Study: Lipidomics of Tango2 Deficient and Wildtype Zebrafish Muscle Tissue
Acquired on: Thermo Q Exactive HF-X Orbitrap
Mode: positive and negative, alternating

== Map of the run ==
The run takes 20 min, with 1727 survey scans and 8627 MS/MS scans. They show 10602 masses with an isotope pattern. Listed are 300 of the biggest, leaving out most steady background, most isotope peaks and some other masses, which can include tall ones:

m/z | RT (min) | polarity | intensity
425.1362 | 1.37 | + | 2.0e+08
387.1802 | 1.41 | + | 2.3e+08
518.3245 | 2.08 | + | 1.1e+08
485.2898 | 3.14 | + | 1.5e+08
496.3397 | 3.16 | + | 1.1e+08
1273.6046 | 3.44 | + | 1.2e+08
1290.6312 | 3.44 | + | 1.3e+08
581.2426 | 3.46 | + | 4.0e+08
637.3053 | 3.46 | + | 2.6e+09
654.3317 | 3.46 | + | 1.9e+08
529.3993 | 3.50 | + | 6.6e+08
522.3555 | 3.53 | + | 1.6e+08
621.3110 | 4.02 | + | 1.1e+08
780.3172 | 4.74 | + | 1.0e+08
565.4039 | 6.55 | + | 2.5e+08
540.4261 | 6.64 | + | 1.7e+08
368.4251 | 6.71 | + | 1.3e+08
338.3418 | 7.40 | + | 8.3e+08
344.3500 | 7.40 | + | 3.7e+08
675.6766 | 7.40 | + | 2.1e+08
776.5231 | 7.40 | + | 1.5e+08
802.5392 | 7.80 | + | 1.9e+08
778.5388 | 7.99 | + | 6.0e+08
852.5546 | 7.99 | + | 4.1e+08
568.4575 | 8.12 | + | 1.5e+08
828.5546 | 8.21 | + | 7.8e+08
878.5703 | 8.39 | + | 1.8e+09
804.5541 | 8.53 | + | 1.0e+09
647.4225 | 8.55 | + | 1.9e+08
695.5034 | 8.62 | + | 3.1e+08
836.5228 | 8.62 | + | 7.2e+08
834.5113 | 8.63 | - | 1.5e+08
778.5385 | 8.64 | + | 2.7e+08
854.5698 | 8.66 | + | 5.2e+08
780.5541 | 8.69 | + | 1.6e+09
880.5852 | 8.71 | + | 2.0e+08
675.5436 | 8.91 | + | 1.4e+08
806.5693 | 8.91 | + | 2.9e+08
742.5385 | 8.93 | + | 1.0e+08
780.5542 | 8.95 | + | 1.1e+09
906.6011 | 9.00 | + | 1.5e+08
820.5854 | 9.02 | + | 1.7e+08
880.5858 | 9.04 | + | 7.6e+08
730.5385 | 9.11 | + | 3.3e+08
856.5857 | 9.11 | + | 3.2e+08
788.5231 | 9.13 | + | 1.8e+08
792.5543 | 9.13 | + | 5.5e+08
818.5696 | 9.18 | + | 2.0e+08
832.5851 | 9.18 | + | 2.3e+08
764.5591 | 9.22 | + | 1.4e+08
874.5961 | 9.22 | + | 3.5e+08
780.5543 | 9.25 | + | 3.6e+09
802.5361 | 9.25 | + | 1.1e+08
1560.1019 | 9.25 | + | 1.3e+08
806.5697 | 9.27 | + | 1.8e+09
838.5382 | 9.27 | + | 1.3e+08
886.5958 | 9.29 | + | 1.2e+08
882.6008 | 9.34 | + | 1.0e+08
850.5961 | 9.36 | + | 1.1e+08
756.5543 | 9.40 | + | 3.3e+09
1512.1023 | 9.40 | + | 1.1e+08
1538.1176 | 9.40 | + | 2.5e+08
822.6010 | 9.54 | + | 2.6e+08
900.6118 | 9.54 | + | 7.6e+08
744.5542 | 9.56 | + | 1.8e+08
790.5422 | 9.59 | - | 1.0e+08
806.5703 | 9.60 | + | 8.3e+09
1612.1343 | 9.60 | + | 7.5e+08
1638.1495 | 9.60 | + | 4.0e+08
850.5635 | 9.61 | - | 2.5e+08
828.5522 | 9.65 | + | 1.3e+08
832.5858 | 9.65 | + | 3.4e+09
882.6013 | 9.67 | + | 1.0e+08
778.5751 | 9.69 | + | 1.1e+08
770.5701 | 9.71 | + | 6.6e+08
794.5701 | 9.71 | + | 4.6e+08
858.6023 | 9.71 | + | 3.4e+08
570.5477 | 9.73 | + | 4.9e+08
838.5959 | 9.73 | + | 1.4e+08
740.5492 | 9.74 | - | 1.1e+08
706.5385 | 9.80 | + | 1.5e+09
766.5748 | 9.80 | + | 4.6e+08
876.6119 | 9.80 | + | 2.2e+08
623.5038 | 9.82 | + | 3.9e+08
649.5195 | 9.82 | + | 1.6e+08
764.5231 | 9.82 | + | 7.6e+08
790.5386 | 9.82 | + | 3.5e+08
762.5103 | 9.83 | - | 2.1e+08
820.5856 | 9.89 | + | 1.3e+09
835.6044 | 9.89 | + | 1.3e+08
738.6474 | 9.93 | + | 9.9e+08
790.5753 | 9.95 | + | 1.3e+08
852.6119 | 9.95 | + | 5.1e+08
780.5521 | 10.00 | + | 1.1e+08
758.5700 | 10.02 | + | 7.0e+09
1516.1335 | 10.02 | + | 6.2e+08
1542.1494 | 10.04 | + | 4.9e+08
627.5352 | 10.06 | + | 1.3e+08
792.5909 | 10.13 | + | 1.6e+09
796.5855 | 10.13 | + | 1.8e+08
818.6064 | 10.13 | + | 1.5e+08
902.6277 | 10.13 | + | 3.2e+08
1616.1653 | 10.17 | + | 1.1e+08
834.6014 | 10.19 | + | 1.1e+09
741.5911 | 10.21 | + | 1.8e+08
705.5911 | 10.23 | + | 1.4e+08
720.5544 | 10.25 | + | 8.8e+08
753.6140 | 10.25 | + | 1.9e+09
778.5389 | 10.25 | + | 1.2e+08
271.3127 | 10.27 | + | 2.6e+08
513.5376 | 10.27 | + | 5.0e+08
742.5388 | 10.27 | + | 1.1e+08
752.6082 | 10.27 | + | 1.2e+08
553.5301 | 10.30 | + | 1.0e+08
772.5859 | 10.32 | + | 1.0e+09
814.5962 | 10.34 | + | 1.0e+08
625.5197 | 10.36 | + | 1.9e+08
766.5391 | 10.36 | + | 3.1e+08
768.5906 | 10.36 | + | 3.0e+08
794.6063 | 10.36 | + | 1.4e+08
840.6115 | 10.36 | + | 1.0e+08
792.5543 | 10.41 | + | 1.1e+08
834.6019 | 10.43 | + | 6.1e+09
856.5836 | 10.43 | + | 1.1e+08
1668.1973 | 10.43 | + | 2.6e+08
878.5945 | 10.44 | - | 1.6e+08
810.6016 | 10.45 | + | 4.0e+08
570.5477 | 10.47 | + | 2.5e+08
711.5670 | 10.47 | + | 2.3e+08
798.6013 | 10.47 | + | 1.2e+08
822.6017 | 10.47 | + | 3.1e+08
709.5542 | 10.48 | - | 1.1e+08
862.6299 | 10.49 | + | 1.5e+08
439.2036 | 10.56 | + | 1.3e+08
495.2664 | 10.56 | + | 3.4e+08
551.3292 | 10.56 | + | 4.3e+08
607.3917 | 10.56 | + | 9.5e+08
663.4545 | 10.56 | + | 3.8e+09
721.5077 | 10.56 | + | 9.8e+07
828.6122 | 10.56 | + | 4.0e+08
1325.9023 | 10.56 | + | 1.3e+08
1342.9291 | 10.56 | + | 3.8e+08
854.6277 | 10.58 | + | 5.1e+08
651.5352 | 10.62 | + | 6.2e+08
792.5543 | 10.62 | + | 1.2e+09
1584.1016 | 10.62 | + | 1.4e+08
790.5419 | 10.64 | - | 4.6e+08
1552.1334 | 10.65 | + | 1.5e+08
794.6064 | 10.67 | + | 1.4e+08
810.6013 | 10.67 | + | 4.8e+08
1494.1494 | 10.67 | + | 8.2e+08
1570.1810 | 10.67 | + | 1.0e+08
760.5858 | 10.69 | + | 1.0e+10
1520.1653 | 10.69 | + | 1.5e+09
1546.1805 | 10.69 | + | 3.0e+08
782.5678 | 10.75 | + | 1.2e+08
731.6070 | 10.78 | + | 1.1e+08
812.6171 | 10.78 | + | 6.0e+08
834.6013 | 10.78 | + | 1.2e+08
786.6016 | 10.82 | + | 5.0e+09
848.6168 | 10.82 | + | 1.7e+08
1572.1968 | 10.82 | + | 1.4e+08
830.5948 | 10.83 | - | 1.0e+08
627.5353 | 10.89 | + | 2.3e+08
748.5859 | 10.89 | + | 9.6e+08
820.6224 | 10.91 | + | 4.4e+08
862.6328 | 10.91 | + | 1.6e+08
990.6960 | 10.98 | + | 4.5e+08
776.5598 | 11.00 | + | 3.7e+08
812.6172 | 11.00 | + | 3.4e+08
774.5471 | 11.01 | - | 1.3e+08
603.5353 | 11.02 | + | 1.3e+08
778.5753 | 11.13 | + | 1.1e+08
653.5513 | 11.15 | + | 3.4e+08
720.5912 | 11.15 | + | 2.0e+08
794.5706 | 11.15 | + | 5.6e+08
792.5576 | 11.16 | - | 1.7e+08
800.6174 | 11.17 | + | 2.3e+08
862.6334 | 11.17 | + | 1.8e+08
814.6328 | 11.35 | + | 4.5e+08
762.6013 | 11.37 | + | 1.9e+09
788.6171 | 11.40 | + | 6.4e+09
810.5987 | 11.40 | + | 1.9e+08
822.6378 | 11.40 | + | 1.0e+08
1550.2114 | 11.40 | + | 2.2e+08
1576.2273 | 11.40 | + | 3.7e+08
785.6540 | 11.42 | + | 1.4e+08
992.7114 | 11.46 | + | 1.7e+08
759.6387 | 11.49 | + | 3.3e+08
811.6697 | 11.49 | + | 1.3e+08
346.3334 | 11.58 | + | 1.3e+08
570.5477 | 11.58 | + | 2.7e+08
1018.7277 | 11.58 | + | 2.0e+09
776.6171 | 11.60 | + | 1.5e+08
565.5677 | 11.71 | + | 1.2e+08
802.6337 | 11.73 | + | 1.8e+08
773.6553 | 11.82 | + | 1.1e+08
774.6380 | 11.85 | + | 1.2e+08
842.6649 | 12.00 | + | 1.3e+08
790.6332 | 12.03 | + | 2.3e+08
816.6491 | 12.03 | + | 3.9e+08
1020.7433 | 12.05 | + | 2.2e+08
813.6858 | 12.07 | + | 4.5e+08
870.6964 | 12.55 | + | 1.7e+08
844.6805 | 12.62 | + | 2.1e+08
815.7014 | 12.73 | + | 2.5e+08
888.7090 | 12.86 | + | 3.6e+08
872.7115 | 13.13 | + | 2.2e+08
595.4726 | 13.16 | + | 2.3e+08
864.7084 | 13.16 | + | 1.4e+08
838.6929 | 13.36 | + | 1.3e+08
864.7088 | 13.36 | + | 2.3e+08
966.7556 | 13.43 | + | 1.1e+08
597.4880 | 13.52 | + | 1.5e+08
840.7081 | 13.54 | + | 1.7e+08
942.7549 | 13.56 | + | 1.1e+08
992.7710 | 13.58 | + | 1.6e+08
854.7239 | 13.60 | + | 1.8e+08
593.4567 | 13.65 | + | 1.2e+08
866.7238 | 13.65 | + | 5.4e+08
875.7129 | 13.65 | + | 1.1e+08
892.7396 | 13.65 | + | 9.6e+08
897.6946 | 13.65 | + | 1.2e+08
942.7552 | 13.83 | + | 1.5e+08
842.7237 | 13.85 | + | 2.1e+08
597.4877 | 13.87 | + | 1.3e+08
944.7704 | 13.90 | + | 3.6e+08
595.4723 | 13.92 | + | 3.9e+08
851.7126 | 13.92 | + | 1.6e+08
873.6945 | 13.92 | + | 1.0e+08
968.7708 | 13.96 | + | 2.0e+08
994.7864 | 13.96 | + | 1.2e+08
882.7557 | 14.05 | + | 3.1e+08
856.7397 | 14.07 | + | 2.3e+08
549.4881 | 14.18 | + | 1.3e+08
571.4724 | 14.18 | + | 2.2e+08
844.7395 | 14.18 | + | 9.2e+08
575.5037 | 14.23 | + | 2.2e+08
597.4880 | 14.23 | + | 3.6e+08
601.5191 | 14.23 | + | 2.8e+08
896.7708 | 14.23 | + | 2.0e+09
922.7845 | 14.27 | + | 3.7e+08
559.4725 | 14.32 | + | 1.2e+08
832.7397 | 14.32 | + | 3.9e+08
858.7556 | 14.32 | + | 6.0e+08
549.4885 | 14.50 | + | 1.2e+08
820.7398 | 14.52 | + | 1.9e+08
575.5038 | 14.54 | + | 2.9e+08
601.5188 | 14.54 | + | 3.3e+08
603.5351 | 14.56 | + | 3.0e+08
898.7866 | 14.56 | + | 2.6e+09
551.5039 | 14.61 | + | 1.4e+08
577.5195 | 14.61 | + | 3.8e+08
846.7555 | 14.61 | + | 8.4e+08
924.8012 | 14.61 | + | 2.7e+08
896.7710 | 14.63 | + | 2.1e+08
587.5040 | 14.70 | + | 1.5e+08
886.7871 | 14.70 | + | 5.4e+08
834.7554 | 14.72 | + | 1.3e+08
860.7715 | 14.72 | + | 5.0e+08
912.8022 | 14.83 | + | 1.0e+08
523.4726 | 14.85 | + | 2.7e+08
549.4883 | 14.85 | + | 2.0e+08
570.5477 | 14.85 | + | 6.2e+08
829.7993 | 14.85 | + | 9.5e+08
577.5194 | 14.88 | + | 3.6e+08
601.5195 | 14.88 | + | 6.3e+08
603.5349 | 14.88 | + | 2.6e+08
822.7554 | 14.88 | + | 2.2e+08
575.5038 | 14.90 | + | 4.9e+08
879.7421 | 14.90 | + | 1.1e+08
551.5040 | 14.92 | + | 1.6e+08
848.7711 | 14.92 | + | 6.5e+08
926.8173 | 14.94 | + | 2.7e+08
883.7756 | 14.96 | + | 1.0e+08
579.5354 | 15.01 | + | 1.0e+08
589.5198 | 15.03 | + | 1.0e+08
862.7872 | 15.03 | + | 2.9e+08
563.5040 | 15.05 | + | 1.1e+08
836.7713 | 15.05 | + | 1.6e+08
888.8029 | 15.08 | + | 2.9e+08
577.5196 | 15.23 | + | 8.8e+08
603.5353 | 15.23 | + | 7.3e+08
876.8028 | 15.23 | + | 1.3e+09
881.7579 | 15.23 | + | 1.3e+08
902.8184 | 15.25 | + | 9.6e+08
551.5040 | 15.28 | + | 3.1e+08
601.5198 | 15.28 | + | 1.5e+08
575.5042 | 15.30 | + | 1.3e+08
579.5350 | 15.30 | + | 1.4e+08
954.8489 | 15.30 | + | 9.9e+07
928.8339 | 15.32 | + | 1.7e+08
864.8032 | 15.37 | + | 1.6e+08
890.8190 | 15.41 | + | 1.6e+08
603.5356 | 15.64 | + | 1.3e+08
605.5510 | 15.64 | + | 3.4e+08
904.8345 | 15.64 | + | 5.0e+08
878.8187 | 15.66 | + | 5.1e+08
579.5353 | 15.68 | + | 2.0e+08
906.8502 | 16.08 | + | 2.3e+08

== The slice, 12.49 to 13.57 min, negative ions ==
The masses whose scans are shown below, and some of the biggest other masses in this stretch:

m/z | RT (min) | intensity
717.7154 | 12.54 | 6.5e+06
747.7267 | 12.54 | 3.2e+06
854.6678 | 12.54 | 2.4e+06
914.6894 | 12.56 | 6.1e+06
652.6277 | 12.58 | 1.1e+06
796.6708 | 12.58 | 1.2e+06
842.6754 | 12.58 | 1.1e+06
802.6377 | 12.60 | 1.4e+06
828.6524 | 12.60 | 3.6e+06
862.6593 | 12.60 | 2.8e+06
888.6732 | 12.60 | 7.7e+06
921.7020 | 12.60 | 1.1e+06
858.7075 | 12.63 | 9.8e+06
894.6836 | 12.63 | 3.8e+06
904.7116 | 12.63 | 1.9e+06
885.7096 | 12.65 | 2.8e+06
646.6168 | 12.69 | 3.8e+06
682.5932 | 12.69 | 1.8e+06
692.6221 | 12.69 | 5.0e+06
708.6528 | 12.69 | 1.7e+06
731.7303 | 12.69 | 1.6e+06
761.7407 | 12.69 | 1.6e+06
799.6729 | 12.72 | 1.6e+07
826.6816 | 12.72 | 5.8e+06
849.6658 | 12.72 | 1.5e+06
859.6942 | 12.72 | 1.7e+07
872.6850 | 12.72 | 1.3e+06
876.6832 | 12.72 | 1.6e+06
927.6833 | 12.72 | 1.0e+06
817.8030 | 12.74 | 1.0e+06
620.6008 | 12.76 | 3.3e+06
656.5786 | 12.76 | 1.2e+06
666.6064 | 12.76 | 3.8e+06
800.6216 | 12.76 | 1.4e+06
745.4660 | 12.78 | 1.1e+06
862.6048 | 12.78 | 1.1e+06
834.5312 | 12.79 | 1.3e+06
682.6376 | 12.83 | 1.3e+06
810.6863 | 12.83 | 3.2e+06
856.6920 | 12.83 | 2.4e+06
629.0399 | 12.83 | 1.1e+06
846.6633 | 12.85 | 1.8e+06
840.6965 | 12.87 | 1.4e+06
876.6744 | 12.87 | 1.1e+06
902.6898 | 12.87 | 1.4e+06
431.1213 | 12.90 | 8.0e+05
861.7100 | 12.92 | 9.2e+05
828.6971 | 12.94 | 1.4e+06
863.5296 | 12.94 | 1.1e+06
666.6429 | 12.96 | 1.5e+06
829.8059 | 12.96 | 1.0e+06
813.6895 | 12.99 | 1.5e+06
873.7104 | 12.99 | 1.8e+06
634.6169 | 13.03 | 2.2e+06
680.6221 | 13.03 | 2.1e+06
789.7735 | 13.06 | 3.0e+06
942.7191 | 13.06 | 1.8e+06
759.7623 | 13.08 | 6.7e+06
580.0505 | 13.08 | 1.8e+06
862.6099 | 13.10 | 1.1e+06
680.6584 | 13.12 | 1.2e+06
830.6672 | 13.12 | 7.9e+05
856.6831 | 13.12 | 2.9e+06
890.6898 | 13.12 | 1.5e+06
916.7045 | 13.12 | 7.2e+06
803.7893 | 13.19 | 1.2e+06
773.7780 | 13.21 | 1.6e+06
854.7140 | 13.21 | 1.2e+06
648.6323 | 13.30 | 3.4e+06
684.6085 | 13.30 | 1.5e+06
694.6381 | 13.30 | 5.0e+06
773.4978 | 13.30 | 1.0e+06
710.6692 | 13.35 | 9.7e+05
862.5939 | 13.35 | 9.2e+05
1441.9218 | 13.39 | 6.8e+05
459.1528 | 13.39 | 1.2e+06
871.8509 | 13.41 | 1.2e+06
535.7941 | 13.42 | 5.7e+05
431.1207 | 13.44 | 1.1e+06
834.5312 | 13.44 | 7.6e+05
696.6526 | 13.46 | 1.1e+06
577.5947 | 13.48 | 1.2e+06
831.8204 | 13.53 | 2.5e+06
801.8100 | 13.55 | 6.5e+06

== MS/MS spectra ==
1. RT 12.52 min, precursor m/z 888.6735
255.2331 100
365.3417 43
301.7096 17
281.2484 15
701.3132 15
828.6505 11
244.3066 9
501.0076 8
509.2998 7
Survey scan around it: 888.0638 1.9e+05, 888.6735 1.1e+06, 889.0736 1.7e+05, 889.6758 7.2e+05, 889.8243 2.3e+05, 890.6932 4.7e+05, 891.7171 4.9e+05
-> Level 3: PC 16:0_24:1 | C48H94NO8P | [M+HCOO]-. Double-bond positions are not determined.
Peak formulas, by exact mass:
  255.2331 C16H31O2-
  281.2484 C18H33O2-
  828.6505 C47H91NO8P- (loss of C2H4O2)

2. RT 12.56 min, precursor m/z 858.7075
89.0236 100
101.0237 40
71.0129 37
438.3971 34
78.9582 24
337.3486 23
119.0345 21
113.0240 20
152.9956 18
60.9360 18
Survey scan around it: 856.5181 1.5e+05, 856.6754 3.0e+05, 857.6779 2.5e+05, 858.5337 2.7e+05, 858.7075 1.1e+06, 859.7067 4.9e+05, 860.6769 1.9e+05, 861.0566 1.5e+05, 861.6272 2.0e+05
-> Ion formula probably C49H96NO10-. This ion alone may not settle the call.

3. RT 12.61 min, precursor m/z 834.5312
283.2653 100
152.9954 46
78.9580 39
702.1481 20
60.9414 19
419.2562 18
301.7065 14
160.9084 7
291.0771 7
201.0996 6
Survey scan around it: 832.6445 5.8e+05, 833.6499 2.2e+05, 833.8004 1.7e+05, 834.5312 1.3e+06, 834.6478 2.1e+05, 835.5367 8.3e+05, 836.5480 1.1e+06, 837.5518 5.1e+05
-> Ion formula probably C46H77NO10P-. This scan alone may not settle the call.

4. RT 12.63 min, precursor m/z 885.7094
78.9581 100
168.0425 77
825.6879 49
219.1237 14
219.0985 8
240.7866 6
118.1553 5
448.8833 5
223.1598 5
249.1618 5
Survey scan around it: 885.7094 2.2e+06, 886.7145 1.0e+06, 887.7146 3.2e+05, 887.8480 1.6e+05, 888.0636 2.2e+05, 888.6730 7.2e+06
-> Fragments are those of a sphingomyelin. Mass fits SM 44:2;O2, C49H97N2O6P, as [M+HCOO]-.
Peak formulas, by exact mass:
  219.0985 C8H15N2O5-
  219.1237 C10H19O5-
  249.1618 C14H21N2O2-
  825.6879 C48H94N2O6P- (loss of C2H4O2)

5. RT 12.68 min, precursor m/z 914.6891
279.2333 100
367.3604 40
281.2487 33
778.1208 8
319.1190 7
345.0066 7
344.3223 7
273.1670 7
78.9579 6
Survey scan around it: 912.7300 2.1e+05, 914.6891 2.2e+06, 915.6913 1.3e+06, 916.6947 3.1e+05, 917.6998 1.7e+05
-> Likely formula C50H96NO8P ([M+HCOO]-, ion C51H97NO10P-). Class: Glycerophospholipids. This scan alone may not settle the call.
Peak formulas, by exact mass:
  273.1670 C21H21-
  279.2333 C18H31O2-
  281.2487 C18H33O2-
  367.3604 C24H47O2-

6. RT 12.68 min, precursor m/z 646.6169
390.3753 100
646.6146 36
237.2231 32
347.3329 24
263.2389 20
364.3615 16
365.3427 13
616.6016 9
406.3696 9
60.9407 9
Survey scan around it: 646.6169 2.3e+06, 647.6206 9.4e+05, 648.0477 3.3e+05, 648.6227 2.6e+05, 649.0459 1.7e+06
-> The ion is C42H80NO3-.
Peak formulas, by exact mass:
  237.2231 C16H29O-
  263.2389 C18H31O-
  347.3329 C24H43O-
  364.3615 C24H46NO-
  365.3427 C24H45O2-
  390.3753 C26H48NO-
  406.3696 C26H48NO2-
  646.6146 C42H80NO3- (precursor)

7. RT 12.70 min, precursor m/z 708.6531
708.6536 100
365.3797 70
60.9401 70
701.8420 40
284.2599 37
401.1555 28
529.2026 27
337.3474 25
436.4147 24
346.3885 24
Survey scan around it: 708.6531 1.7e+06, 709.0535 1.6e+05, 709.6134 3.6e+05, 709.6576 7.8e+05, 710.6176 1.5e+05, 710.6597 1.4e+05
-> Ion formula probably C44H86NO5-.

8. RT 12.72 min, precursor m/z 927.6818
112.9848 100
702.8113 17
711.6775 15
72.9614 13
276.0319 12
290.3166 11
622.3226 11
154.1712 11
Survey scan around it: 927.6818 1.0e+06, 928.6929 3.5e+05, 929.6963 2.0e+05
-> Ion formula probably C49H97N2NaO10P-. This ion alone may not settle the call.

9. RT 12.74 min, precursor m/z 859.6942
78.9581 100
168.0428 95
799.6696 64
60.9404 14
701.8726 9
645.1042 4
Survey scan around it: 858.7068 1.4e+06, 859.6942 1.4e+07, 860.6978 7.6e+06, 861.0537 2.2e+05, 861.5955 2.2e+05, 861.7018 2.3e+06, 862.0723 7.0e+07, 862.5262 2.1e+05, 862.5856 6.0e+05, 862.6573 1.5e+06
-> Level 3: SM 42:1;O2 | C47H95N2O6P | [M+HCOO]-.
Peak formulas, by exact mass:
  168.0428 C8H8O4-•
  799.6696 C46H92N2O6P- (loss of C2H4O2)

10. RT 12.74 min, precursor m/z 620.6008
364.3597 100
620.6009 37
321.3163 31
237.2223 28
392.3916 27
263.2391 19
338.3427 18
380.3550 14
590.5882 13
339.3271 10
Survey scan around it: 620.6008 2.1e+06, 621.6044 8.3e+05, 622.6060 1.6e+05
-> Tentative: Cer 40:1;O2 (C40H79NO3, [M-H]-).
Peak formulas, by exact mass:
  237.2223 C16H29O-
  263.2391 C18H31O-
  321.3163 C22H41O-
  338.3427 C22H44NO-
  339.3271 C22H43O2-
  364.3597 C24H46NO-
  380.3550 C24H46NO2-
  392.3916 C26H50NO-
  590.5882 C39H76NO2- (loss of CH2O)
  620.6009 C40H78NO3- (precursor)

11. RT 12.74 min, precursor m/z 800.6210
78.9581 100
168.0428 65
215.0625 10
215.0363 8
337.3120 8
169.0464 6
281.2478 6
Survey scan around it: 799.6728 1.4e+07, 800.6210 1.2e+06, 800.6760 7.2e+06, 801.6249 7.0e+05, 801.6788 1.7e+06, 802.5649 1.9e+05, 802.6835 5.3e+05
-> The ion is C45H87NO8P-. This scan alone may not settle the call. The spectrum may be mixed.

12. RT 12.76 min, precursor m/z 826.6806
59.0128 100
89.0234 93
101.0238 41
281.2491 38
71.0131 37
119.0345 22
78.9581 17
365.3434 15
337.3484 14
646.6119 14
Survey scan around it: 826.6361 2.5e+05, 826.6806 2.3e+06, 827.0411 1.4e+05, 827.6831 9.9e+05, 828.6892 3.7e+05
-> Ion formula probably C48H92NO9-. This ion alone may not settle the call.

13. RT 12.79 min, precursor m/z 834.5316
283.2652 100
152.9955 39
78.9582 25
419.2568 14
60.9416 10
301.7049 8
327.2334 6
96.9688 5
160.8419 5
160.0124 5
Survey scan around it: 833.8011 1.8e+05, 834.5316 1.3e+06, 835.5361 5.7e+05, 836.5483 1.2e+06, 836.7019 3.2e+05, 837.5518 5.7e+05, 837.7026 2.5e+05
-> A weak lead: PS 40:6, C46H78NO10P, [M-H]-. This spectrum alone may not be enough to confirm it.
Peak formulas, by exact mass:
  283.2652 C18H35O2-
  419.2568 C21H40O6P-

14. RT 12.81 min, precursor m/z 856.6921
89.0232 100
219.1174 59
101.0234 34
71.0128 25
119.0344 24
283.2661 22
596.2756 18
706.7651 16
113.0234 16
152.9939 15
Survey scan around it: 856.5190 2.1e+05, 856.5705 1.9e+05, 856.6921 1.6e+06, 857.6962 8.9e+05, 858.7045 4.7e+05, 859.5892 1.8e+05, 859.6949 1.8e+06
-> Ion formula probably C49H94NO10-.

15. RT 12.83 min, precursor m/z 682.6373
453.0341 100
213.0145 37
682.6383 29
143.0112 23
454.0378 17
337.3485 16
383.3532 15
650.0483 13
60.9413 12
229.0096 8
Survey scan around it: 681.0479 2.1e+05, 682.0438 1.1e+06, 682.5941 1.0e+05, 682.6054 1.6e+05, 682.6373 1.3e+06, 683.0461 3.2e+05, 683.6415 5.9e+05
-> The ion is C42H84NO5-. This scan alone may not settle the call. Some main peaks are unassigned, so the spectrum may be mixed. The spectrum may be mixed.

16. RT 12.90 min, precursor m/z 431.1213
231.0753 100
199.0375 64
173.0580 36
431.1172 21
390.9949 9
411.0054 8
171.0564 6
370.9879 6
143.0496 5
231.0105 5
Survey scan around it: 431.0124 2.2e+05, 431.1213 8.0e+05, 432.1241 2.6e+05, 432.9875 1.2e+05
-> Ranked ion formulas (unconfirmed): C19H19N4O8- 0.55. The first would be C19H20N4O8 as [M-H]-. Under C19H19N4O8-: fragment formulas: 231.0753 C7H11N4O5-, 199.0375 C7H7N2O5-, 173.0580 C6H9N2O4-, 171.0564 C10H7N2O-.

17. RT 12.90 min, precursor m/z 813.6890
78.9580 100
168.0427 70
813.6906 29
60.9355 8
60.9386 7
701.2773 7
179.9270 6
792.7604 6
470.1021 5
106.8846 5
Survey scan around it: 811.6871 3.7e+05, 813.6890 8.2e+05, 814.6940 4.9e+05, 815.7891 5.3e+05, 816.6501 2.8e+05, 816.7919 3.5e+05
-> Ion formula probably C47H94N2O6P-.

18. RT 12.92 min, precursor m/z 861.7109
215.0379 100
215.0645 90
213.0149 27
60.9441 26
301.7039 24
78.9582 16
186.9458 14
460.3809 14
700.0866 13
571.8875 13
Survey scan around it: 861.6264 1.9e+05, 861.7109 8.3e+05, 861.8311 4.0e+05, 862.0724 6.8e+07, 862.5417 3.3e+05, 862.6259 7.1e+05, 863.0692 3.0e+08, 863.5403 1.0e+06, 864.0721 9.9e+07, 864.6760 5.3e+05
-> Ion formula probably C48H98N2O8P-. This scan alone may not settle the call. The spectrum may be mixed.
Peak formulas, by exact mass:
  460.3809 C29H50NO3-

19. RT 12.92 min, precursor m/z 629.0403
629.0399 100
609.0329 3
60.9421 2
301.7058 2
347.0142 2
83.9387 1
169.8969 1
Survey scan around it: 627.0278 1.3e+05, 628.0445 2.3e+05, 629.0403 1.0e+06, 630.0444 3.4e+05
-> Likely inorganic or metal-containing ion.

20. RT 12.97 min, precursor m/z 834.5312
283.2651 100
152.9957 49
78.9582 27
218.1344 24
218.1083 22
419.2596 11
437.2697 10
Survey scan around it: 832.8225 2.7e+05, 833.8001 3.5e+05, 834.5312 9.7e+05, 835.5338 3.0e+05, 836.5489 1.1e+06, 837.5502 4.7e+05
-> Likely formula C46H78NO10P ([M-H]-, ion C46H77NO10P-).
Peak formulas, by exact mass:
  152.9957 C3H6O5P-
  283.2651 C18H35O2-

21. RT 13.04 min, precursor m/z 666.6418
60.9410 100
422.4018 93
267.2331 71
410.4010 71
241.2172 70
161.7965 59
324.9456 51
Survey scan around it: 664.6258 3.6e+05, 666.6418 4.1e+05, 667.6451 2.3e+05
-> Ion formula probably C42H84NO4-.
Peak formulas, by exact mass:
  241.2172 C15H29O2-
  267.2331 C17H31O2-
  410.4010 C26H52NO2-
  422.4018 C27H52NO2-

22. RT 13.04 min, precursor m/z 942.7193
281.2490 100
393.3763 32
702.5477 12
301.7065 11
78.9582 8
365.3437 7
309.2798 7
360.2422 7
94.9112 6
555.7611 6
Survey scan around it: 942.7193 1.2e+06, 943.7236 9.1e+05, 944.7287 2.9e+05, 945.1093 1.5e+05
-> Likely formula C52H100NO8P ([M+HCOO]-, ion C53H101NO10P-). This scan alone may not settle the call.
Peak formulas, by exact mass:
  281.2490 C18H33O2-
  309.2798 C20H37O2-
  360.2422 C18H34NO6-
  365.3437 C24H45O2-
  393.3763 C26H49O2-
  702.5477 C39H77NO7P-

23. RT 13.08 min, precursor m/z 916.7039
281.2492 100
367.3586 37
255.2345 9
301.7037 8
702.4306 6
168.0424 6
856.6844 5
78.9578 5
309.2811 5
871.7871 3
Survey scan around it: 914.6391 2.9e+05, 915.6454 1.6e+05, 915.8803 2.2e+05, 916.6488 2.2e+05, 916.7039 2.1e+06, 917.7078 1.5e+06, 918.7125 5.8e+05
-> The fragments point to phosphatidylcholine: PC 18:1_24:0, C50H98NO8P, [M+HCOO]-.
Peak formulas, by exact mass:
  255.2345 C16H31O2-
  281.2492 C18H33O2-
  309.2811 C20H37O2-
  367.3586 C24H47O2-
  856.6844 C49H95NO8P- (loss of C2H4O2)

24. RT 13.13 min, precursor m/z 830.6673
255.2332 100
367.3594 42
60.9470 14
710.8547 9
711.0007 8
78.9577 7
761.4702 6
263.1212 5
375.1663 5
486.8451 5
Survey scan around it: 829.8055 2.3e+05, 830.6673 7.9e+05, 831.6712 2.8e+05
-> A weak lead: PE 42:0, C47H94NO8P, [M-H]-. This ion alone may not settle the call.
Peak formulas, by exact mass:
  255.2332 C16H31O2-
  367.3594 C24H47O2-

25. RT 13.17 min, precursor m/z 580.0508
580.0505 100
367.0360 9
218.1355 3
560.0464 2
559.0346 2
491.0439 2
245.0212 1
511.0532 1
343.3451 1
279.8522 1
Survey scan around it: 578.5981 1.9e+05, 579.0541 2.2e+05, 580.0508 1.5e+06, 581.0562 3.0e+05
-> Neutral losses: HF to 560.0464.

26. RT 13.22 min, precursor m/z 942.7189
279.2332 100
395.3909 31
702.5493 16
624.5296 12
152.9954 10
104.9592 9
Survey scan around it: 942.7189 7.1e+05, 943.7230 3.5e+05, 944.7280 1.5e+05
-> Probably PC 44:2, C52H100NO8P, as [M+HCOO]-.
Peak formulas, by exact mass:
  279.2332 C18H31O2-
  395.3909 C26H51O2-
  702.5493 C39H77NO7P-

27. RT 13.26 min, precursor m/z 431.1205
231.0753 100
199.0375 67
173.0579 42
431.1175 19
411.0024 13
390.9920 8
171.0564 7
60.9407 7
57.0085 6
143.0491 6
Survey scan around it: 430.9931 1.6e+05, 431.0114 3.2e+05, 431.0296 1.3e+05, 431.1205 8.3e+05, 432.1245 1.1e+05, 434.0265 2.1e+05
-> Ranked ion formulas (unconfirmed): C19H19N4O8- 0.11.

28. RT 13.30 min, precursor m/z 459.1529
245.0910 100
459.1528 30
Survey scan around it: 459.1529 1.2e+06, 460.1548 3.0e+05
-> Ranked ion formulas (unconfirmed): C21H23N4O8- 0.38.

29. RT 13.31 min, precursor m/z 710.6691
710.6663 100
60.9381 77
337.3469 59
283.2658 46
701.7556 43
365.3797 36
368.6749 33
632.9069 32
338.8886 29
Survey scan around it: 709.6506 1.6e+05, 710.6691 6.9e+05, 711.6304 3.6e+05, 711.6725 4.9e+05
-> Ion formula probably C44H88NO5-. This scan alone may not settle the call.

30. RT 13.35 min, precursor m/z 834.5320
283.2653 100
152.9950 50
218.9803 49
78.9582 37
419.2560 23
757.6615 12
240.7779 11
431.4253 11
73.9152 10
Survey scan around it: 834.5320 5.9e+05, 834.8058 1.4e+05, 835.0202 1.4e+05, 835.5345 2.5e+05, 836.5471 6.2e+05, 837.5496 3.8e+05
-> Ion formula probably C46H77NO10P-. This scan alone may not settle the call.

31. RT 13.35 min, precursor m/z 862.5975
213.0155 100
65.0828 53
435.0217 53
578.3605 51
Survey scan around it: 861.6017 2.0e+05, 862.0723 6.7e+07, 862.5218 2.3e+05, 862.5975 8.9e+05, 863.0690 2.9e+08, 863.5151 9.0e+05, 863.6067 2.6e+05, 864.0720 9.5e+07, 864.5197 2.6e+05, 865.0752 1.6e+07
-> Ion formula probably C49H85NO9P-. The spectrum may be mixed.

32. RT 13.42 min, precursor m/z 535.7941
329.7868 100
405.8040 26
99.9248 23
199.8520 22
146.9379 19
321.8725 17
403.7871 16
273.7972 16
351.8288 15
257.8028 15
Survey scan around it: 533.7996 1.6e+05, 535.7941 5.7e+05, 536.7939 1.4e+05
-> Likely inorganic or metal-containing ion.

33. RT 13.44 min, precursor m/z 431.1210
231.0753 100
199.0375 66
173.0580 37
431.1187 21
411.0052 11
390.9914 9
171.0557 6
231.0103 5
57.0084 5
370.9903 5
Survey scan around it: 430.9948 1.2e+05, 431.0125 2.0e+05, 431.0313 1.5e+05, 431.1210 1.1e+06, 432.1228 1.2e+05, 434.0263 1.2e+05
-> Ranked ion formulas (unconfirmed): C19H19N4O8- 0.45.

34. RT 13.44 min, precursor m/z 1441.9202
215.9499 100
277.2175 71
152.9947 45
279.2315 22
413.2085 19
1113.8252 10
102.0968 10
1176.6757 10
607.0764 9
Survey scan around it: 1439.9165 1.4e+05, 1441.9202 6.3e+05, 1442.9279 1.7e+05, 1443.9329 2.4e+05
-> Ion formula probably C81H135O17P2-.

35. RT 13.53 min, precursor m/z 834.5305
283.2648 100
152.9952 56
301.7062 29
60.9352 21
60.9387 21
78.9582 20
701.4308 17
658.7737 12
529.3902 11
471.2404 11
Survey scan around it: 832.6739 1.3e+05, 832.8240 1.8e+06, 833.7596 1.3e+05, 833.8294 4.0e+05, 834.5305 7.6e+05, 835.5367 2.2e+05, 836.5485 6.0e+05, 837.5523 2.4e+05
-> Ion formula probably C46H77NO10P-.

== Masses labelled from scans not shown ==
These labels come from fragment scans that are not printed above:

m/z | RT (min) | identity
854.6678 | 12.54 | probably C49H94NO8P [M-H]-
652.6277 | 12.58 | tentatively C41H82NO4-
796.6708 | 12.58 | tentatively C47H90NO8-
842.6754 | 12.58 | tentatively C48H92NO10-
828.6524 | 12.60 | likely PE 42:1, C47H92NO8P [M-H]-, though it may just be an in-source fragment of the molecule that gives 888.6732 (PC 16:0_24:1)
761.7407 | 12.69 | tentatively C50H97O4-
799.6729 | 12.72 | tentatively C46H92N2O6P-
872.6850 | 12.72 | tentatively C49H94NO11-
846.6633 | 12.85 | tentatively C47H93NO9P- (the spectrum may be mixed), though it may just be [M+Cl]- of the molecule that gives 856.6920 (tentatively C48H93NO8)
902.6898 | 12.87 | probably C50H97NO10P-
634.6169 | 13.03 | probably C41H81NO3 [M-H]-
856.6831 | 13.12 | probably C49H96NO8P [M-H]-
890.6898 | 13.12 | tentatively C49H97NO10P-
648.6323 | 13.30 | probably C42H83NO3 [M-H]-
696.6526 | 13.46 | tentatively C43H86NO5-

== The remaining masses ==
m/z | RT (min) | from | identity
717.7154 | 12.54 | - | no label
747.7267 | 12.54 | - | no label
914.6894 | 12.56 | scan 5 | probably C50H96NO8P [M+HCOO]-
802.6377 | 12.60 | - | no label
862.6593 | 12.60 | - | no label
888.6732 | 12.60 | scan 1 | PC 16:0_24:1, C48H94NO8P [M+HCOO]-
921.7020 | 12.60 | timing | probably [M+NO3]- of the molecule that gives 858.7075 (tentatively C49H97NO10)
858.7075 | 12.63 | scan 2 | tentatively C49H96NO10-, which with 904.7116, 894.6836 and 921.7020 fits [M-H]- of C49H97NO10
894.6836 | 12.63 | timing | probably [M+Cl]- of the molecule that gives 858.7075 (tentatively C49H97NO10)
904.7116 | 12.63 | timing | probably [M+HCOO]- of the molecule that gives 858.7075 (tentatively C49H97NO10)
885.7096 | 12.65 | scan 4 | SM 44:2;O2, C49H97N2O6P [M+HCOO]-
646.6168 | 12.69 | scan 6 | C42H80NO3-, which with 692.6221 and 682.5932 fits [M-H]- of C42H81NO3
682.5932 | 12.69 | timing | probably [M+Cl]- of the molecule that gives 646.6168 (C42H81NO3)
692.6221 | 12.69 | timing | probably [M+HCOO]- of the molecule that gives 646.6168 (C42H81NO3)
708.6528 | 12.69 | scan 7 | tentatively C44H86NO5-
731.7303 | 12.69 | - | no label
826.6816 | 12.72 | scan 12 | tentatively C48H92NO9-
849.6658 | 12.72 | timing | probably [M+Cl]- of the molecule that gives 859.6942 (SM 42:1;O2)
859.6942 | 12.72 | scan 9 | SM 42:1;O2, C47H95N2O6P [M+HCOO]-
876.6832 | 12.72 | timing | probably [M+NO3]- of the molecule that gives 859.6942 (SM 42:1;O2)
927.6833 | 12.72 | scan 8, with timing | probably [M+HCOO+HCOONa]- of the molecule that gives 859.6942 (SM 42:1;O2)
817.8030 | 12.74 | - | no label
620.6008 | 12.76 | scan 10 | tentatively Cer 40:1;O2 or an isomer, C40H79NO3 [M-H]-
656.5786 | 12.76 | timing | probably [M+Cl]- of the molecule that gives 620.6008 (tentatively Cer 40:1;O2 or an isomer)
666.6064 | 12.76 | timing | probably [M+HCOO]- of the molecule that gives 620.6008 (tentatively Cer 40:1;O2 or an isomer)
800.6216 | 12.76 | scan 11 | probably C45H87NO8P- (the spectrum may be mixed)
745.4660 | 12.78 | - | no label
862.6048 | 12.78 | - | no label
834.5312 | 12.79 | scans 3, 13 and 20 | tentatively PS 40:6, C46H78NO10P [M-H]-
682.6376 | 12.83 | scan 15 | probably C42H84NO5- (the spectrum may be mixed)
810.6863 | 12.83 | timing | probably [M-H]- of the molecule that gives 856.6920 (tentatively C48H93NO8)
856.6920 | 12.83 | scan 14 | tentatively C49H94NO10-, which with 810.6863 fits [M+HCOO]- of C48H93NO8
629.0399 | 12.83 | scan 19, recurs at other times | probably an inorganic or metal-containing ion (perhaps background, or a peak's tail)
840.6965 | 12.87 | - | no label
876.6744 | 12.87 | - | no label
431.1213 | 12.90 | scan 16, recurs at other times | no label (perhaps background, or a peak's tail)
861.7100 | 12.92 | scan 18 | tentatively C48H98N2O8P- (the spectrum may be mixed)
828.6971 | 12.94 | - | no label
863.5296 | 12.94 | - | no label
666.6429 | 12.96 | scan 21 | tentatively C42H84NO4-
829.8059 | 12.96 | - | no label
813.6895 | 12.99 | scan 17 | tentatively C47H94N2O6P-
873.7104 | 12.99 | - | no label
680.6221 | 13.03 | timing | probably [M+HCOO]- of the molecule that gives 634.6169 (C41H81NO3)
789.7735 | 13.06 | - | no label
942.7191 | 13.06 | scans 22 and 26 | likely PC 44:2, C52H100NO8P [M+HCOO]-
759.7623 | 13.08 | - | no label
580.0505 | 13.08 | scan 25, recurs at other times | no label (perhaps background, or a peak's tail)
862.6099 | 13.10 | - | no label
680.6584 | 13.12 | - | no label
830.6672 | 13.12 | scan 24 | tentatively PE 42:0, C47H94NO8P [M-H]-
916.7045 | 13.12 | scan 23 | PC 18:1_24:0, C50H98NO8P [M+HCOO]-
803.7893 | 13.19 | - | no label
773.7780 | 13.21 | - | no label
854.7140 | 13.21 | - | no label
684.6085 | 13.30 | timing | probably [M+Cl]- of the molecule that gives 648.6323 (C42H83NO3)
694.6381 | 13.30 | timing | probably [M+HCOO]- of the molecule that gives 648.6323 (C42H83NO3)
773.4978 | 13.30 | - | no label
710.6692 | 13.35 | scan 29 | tentatively C44H88NO5-
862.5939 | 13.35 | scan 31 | tentatively C49H85NO9P- (the spectrum may be mixed)
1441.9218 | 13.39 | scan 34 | tentatively C81H135O17P2-
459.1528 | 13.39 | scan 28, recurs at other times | no label (perhaps background, or a peak's tail)
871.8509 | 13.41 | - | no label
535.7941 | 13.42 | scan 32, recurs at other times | probably an inorganic or metal-containing ion (perhaps background, or a peak's tail)
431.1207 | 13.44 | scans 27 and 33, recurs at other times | no label (perhaps background, or a peak's tail)
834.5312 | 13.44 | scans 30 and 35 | tentatively C46H77NO10P-
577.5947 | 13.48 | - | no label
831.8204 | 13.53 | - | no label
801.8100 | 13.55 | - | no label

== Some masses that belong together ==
- At 12.63 min, 4 masses probably come from one molecule, C49H97NO10: 858.7075 [M-H]-, 904.7116 [M+HCOO]-, 894.6836 [M+Cl]- and 921.7020 [M+NO3]-.
- At 12.69 min, 3 masses probably come from one molecule, C42H81NO3: 646.6168 [M-H]-, 692.6221 [M+HCOO]- and 682.5932 [M+Cl]-.
- At 12.72 min, 4 masses probably come from one molecule, SM 42:1;O2 (C47H95N2O6P): 859.6942 [M+HCOO]-, 849.6658 [M+Cl]-, 876.6832 [M+NO3]- and 927.6833 [M+HCOO+HCOONa]-.
- At 12.76 min, 3 masses probably come from one molecule, tentatively Cer 40:1;O2 or an isomer (C40H79NO3): 620.6008 [M-H]-, 666.6064 [M+HCOO]- and 656.5786 [M+Cl]-.
- At 12.83 min, 2 masses probably come from one molecule, C48H93NO8: 856.6920 [M+HCOO]- and 810.6863 [M-H]-.
- At 13.03 min, 2 masses probably come from one molecule, C41H81NO3: 634.6169 [M-H]- and 680.6221 [M+HCOO]-.
- At 13.30 min, 3 masses probably come from one molecule, C42H83NO3: 648.6323 [M-H]-, 694.6381 [M+HCOO]- and 684.6085 [M+Cl]-.